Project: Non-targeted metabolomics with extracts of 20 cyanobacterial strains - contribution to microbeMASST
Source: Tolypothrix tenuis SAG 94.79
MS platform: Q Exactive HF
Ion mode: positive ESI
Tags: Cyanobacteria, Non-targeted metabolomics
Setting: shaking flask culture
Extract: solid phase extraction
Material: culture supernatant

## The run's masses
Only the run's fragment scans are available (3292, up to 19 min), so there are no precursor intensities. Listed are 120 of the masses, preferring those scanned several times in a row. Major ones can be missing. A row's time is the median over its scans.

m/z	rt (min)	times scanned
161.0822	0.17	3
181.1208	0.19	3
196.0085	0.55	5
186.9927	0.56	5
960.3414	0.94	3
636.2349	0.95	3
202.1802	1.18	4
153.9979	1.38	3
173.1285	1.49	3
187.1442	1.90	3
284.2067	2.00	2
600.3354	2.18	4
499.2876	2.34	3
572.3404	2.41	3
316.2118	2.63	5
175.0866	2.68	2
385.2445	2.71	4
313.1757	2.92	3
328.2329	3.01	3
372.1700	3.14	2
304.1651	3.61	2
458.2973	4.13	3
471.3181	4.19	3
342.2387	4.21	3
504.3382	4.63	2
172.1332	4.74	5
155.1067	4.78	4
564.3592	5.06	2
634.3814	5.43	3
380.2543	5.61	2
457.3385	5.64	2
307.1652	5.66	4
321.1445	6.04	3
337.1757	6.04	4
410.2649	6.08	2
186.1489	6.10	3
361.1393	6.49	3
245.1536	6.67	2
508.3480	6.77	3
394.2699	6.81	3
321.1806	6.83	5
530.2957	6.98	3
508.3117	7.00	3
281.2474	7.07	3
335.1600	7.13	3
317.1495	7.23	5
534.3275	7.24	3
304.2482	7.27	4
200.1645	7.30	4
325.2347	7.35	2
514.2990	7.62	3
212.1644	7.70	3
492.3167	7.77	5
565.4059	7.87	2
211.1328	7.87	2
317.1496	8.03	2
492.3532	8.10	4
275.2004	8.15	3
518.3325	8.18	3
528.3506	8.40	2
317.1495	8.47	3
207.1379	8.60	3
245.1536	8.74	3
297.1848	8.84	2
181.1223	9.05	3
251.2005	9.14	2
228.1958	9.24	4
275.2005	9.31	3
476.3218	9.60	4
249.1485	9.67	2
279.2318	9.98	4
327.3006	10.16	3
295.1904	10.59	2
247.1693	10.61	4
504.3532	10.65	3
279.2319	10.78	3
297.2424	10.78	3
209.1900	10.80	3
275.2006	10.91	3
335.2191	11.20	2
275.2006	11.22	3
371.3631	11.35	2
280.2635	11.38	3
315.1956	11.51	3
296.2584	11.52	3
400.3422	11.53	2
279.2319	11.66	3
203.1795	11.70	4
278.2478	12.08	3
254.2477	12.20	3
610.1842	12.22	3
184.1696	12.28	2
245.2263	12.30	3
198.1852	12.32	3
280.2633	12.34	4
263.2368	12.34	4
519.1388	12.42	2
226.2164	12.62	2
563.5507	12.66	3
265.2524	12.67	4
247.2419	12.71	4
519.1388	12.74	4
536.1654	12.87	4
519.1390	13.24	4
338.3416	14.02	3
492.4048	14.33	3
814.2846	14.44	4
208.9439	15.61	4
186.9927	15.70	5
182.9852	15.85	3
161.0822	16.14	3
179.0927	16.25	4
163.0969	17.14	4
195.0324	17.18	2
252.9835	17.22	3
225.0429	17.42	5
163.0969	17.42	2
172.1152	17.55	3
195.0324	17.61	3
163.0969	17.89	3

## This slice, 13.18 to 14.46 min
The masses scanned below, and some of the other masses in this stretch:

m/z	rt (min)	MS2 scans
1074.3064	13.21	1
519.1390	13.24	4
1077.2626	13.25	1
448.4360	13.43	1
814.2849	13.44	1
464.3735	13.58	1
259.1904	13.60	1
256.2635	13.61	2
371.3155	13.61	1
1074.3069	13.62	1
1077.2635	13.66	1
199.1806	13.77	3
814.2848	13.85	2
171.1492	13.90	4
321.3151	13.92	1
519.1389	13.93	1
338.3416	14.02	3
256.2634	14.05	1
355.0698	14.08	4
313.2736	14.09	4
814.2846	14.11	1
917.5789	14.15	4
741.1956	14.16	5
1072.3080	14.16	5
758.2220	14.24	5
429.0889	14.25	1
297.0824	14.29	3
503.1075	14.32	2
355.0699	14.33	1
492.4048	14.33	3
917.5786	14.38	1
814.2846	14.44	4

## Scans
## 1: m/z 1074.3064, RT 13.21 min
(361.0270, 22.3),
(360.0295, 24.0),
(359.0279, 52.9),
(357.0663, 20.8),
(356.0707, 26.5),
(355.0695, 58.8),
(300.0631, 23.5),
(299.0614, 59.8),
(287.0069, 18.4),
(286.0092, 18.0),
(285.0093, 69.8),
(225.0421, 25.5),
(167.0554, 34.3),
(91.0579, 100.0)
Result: Likely siloxane background ion. Confidence 0.95.

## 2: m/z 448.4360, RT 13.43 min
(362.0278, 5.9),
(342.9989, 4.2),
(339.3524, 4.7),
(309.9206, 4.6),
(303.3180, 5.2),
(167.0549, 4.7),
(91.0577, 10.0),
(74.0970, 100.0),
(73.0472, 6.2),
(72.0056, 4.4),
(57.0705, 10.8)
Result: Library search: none. Formula: undetermined. Fragments with one fitting formula: 74.0970 C4H12N+, 57.0705 C4H9+.

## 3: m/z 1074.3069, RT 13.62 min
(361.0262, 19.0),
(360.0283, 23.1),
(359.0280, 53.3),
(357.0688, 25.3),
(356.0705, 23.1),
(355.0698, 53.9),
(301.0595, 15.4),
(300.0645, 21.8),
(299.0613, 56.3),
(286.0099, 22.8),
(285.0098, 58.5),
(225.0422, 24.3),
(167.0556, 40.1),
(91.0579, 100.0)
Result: Likely siloxane background ion. Confidence 0.95.

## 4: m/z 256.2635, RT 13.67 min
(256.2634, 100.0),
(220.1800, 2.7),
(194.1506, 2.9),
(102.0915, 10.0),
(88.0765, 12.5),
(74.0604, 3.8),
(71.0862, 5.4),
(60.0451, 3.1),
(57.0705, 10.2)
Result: [M+H]+ of C16H33NO; probably Palmitamide, CCCCCCCCCCCCCCCC(N)=O or a near isomer. Confidence 0.83. Likely class: Fatty Acyls.
Fragment ions: 256.2634 = precursor; 102.0915 = C5H12NO+; 88.0765 = C4H10NO+; 74.0604 = C3H8NO+; 71.0862 = C5H11+; 60.0451 = C2H6NO+; 57.0705 = C4H9+

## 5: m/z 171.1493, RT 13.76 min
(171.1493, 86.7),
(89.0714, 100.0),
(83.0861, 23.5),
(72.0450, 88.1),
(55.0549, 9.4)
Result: C9H19N2O+; most likely C9H18N2O as [M+H]+. No structure assigned. Confidence 0.91.
Ranked candidates for C9H18N2O [M+H]+: 3-Cyclohexyl-1,1-dimethylurea, CN(C)C(=O)NC1CCCCC1: 0.28; none of these: 0.72
Fragment ions: 171.1493 = precursor; 89.0714 = C3H9N2O+ (loss of C6H10); 83.0861 = C6H11+ (loss of C3H8N2O); 72.0450 = C3H6NO+ (loss of C6H13N); 55.0549 = C4H7+

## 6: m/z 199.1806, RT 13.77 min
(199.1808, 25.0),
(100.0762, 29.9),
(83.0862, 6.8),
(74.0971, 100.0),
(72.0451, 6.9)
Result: C11H23N2O+; most likely C11H22N2O as [M+H]+. No structure assigned. Confidence 0.96. Likely class: Organic carbonic acids and derivatives.
Ranked candidates for C11H22N2O [M+H]+: 3-cyclohexyl-1,1-diethylurea, CCN(CC)C(=O)NC1CCCCC1: 0.20; none of these: 0.80
Fragment ions: 199.1808 = precursor; 100.0762 = C5H10NO+ (loss of C6H13N); 83.0862 = C6H11+; 74.0971 = C4H12N+; 72.0451 = C3H6NO+

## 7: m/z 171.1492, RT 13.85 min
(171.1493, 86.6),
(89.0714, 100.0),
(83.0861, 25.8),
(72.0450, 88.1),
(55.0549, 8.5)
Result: C9H19N2O+; most likely C9H18N2O as [M+H]+. No structure assigned. Confidence 0.91.
Ranked candidates for C9H18N2O [M+H]+: 3-Cyclohexyl-1,1-dimethylurea, CN(C)C(=O)NC1CCCCC1: 0.28; none of these: 0.72
Fragment ions: 171.1493 = precursor; 89.0714 = C3H9N2O+ (loss of C6H10); 83.0861 = C6H11+ (loss of C3H8N2O); 72.0450 = C3H6NO+ (loss of C6H13N); 55.0549 = C4H7+

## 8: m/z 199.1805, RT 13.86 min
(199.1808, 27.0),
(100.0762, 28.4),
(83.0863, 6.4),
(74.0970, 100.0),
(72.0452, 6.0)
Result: C11H23N2O+; most likely C11H22N2O as [M+H]+. No structure assigned. Confidence 0.96. Likely class: Organic carbonic acids and derivatives.
Ranked candidates for C11H22N2O [M+H]+: 3-cyclohexyl-1,1-diethylurea, CCN(CC)C(=O)NC1CCCCC1: 0.20; none of these: 0.80
Fragment ions: 199.1808 = precursor; 100.0762 = C5H10NO+ (loss of C6H13N); 83.0863 = C6H11+; 74.0970 = C4H12N+; 72.0452 = C3H6NO+

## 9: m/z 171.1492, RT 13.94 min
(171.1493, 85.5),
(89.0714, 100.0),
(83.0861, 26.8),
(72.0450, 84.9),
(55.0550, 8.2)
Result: C9H19N2O+; most likely C9H18N2O as [M+H]+. No structure assigned. Confidence 0.91.
Ranked candidates for C9H18N2O [M+H]+: 3-Cyclohexyl-1,1-dimethylurea, CN(C)C(=O)NC1CCCCC1: 0.28; none of these: 0.72
Fragment ions: 171.1493 = precursor; 89.0714 = C3H9N2O+ (loss of C6H10); 83.0861 = C6H11+ (loss of C3H8N2O); 72.0450 = C3H6NO+ (loss of C6H13N); 55.0550 = C4H7+

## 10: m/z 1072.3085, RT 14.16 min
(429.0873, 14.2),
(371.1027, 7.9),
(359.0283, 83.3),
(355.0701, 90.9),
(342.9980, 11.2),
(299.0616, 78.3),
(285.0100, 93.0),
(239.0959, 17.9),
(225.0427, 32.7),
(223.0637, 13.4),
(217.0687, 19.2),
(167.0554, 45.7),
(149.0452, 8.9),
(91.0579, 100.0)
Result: Likely siloxane background ion. Confidence 0.95.

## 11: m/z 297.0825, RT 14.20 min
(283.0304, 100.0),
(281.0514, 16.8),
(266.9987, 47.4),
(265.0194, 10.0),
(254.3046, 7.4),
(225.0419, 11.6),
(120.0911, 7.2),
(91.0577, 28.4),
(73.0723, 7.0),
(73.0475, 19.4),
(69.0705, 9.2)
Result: Reads as iron adduct ion (FeC10H25O4S+). Confidence 0.68.

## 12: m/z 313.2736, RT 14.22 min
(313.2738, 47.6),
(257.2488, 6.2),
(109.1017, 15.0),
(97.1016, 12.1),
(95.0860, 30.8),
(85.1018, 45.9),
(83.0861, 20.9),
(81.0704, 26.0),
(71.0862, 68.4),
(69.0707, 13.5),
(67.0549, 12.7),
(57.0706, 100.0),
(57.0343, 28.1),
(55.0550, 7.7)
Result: Probably MG 16:0, C19H38O4, as [M+H-H2O]+. Confidence 0.84.
Fragment ions: 313.2738 = precursor; 257.2488 = C16H33O2+ (loss of C3H4O); 109.1017 = C8H13+; 97.1016 = C7H13+; 95.0860 = C7H11+; 85.1018 = C6H13+; 83.0861 = C6H11+; 81.0704 = C6H9+; 71.0862 = C5H11+; 69.0707 = C5H9+; 67.0549 = C5H7+; 57.0706 = C4H9+; 57.0343 = C3H5O+; 55.0550 = C4H7+

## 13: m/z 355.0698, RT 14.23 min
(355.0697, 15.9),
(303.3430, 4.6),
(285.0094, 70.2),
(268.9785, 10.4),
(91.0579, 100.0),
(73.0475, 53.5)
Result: Likely siloxane background ion. Confidence 0.95.

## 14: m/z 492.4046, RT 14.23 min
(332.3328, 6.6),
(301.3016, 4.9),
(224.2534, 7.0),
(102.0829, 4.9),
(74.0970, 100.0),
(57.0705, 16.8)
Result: Tentative composition C30H54NO4+. A better scan would help confirm this. Confidence 0.68.
Fragment ions: 332.3328 = C23H42N+; 57.0705 = C4H9+

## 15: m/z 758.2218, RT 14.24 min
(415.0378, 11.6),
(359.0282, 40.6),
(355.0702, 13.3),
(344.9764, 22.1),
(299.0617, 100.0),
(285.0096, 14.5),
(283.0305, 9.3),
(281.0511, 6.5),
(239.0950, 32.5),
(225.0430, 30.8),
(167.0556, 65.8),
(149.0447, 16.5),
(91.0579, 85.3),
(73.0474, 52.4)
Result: Likely siloxane background ion. Confidence 0.95.

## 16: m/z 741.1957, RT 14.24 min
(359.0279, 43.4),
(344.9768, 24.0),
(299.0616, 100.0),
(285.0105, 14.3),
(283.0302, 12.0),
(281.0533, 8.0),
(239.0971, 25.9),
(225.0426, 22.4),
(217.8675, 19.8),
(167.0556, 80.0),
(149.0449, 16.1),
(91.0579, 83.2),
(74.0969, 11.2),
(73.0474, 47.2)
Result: Likely siloxane background ion. Confidence 0.95.

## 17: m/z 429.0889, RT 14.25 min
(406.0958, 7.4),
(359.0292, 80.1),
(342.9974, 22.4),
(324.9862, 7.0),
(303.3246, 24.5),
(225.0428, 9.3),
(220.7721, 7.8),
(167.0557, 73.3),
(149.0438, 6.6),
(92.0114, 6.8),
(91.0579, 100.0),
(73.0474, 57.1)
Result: Likely siloxane background ion. Confidence 0.95.

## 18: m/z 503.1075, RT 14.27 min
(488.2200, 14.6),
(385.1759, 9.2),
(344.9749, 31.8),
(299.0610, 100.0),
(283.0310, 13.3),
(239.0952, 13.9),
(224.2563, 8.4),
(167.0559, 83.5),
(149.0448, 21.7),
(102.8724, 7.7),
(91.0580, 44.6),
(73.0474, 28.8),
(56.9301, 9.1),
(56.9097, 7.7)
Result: Likely siloxane background ion. Confidence 0.95.

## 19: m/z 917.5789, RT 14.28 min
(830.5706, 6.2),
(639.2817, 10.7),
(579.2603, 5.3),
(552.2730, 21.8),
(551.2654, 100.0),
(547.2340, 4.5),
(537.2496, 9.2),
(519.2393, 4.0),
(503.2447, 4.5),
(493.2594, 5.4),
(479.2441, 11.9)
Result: Tentative composition C56H77N4O7+. Confidence 0.68.
Ranked candidates for C56H76N4O7 [M+H]+: C=Cc1c(C)c2cc3nc(c4c5nc(cc6[nH]c(cc1[nH]2)c(C)c6CC)C(C)=C5C(=O)OC4(OC)C(=O)OC)C(CCC(=O)OCC=C(C)CCCC(C)CCCC(C)CCCC(C)C)C3C: 0.17; C=Cc1c2[nH]c(c1C)C=C1N=C(C(=C(O)C(=O)OC)C3=NC(=CC4=NC(=C2)C(C)=C4CC)C(C)=C3C(=O)OC)C(CCC(=O)OCC=C(C)CCCC(C)CCCC(C)CCCC(C)C)C1C: 0.06; none of these: 0.77
Fragment ions: 639.2817 = C36H39N4O7+; 579.2603 = C34H35N4O5+; 552.2730 = C30H38N3O7+; 551.2654 = C33H35N4O4+; 547.2340 = C33H31N4O4+; 537.2496 = C32H33N4O4+; 493.2594 = C30H37O6+

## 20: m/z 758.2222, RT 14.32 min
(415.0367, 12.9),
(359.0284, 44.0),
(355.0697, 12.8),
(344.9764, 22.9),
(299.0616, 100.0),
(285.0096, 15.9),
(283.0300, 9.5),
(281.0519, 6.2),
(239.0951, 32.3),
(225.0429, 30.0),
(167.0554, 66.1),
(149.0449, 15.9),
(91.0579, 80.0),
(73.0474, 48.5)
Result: Likely siloxane background ion. Confidence 0.95.

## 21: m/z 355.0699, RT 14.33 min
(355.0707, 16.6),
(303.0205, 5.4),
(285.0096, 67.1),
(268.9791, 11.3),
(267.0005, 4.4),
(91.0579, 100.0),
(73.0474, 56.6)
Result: Likely siloxane background ion. Confidence 0.95.

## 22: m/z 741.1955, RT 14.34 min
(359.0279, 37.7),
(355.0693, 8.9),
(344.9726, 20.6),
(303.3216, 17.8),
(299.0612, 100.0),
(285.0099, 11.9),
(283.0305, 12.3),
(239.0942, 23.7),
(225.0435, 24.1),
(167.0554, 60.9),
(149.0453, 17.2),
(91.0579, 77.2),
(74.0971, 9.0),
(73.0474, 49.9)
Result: Likely siloxane background ion. Confidence 0.95.

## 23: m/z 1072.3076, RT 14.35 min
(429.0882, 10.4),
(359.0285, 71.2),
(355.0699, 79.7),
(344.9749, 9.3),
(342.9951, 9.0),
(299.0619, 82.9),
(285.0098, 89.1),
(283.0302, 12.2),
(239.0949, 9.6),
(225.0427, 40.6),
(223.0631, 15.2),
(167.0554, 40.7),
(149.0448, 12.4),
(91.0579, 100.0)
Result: Likely siloxane background ion. Confidence 0.95.

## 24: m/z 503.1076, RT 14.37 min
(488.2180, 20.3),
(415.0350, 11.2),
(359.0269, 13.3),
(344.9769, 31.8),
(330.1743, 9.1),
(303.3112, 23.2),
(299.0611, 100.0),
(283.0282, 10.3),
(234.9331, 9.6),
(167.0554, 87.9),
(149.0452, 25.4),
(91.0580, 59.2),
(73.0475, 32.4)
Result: Likely siloxane background ion. Confidence 0.95.

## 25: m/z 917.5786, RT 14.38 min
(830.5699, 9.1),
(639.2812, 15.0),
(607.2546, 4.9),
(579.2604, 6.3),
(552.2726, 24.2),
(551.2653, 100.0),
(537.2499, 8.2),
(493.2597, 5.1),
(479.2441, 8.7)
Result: Tentative composition C56H77N4O7+. Confidence 0.68.
Ranked candidates for C56H76N4O7 [M+H]+: C=Cc1c(C)c2cc3nc(c4c5nc(cc6[nH]c(cc1[nH]2)c(C)c6CC)C(C)=C5C(=O)OC4(OC)C(=O)OC)C(CCC(=O)OCC=C(C)CCCC(C)CCCC(C)CCCC(C)C)C3C: 0.17; C=Cc1c2[nH]c(c1C)C=C1N=C(C(=C(O)C(=O)OC)C3=NC(=CC4=NC(=C2)C(C)=C4CC)C(C)=C3C(=O)OC)C(CCC(=O)OCC=C(C)CCCC(C)CCCC(C)CCCC(C)C)C1C: 0.06; none of these: 0.77
Fragment ions: 639.2812 = C36H39N4O7+; 579.2604 = C34H35N4O5+; 552.2726 = C30H38N3O7+; 551.2653 = C33H35N4O4+; 537.2499 = C32H33N4O4+

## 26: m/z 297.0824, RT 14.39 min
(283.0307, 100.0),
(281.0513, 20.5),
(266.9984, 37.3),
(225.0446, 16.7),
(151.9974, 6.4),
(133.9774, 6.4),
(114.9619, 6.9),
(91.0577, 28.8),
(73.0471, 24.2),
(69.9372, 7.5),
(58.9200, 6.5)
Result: Reads as iron adduct ion (FeC10H25O4S+). Confidence 0.68.

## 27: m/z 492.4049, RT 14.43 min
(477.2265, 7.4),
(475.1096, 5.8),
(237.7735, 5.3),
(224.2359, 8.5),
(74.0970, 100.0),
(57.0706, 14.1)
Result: Tentative composition C30H54NO4+. Confidence 0.55.
Fragment ions: 57.0706 = C4H9+

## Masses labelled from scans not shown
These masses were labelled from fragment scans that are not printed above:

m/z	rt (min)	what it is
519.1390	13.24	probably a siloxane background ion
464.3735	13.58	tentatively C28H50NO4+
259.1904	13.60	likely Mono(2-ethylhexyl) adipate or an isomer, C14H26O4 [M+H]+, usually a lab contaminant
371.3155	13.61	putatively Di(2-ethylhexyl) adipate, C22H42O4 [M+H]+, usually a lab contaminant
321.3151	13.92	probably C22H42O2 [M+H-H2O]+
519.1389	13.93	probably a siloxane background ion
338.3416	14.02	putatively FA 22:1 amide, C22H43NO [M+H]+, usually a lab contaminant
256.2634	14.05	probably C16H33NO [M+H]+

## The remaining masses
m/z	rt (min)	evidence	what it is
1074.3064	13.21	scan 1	probably a siloxane background ion
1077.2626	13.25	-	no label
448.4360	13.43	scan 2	no label
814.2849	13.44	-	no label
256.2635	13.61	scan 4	likely Palmitamide or an isomer, C16H33NO [M+H]+, usually a lab contaminant
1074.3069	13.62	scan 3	probably a siloxane background ion
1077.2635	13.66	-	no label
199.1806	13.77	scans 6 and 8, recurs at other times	probably C11H22N2O [M+H]+ (perhaps background, or a peak's tail)
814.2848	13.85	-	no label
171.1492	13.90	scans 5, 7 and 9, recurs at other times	probably C9H18N2O [M+H]+ (perhaps background, or a peak's tail)
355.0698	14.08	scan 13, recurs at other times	probably a siloxane background ion (perhaps background, or a peak's tail)
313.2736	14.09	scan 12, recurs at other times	likely MG 16:0, C19H38O4 [M+H-H2O]+ (perhaps background, or a peak's tail)
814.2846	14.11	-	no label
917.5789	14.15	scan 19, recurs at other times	tentatively C56H77N4O7+ (perhaps background, or a peak's tail)
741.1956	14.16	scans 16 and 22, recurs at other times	probably a siloxane background ion (perhaps background, or a peak's tail)
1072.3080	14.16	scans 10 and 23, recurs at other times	probably a siloxane background ion (perhaps background, or a peak's tail)
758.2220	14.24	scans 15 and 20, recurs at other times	probably a siloxane background ion (perhaps background, or a peak's tail)
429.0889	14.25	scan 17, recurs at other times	probably a siloxane background ion (perhaps background, or a peak's tail)
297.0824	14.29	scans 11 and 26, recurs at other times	probably an iron adduct ion (perhaps background, or a peak's tail)
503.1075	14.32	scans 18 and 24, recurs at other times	probably a siloxane background ion (perhaps background, or a peak's tail)
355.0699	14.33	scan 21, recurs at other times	probably a siloxane background ion (perhaps background, or a peak's tail)
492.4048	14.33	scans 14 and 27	tentatively C30H54NO4+
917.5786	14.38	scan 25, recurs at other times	tentatively C56H77N4O7+ (perhaps background, or a peak's tail)
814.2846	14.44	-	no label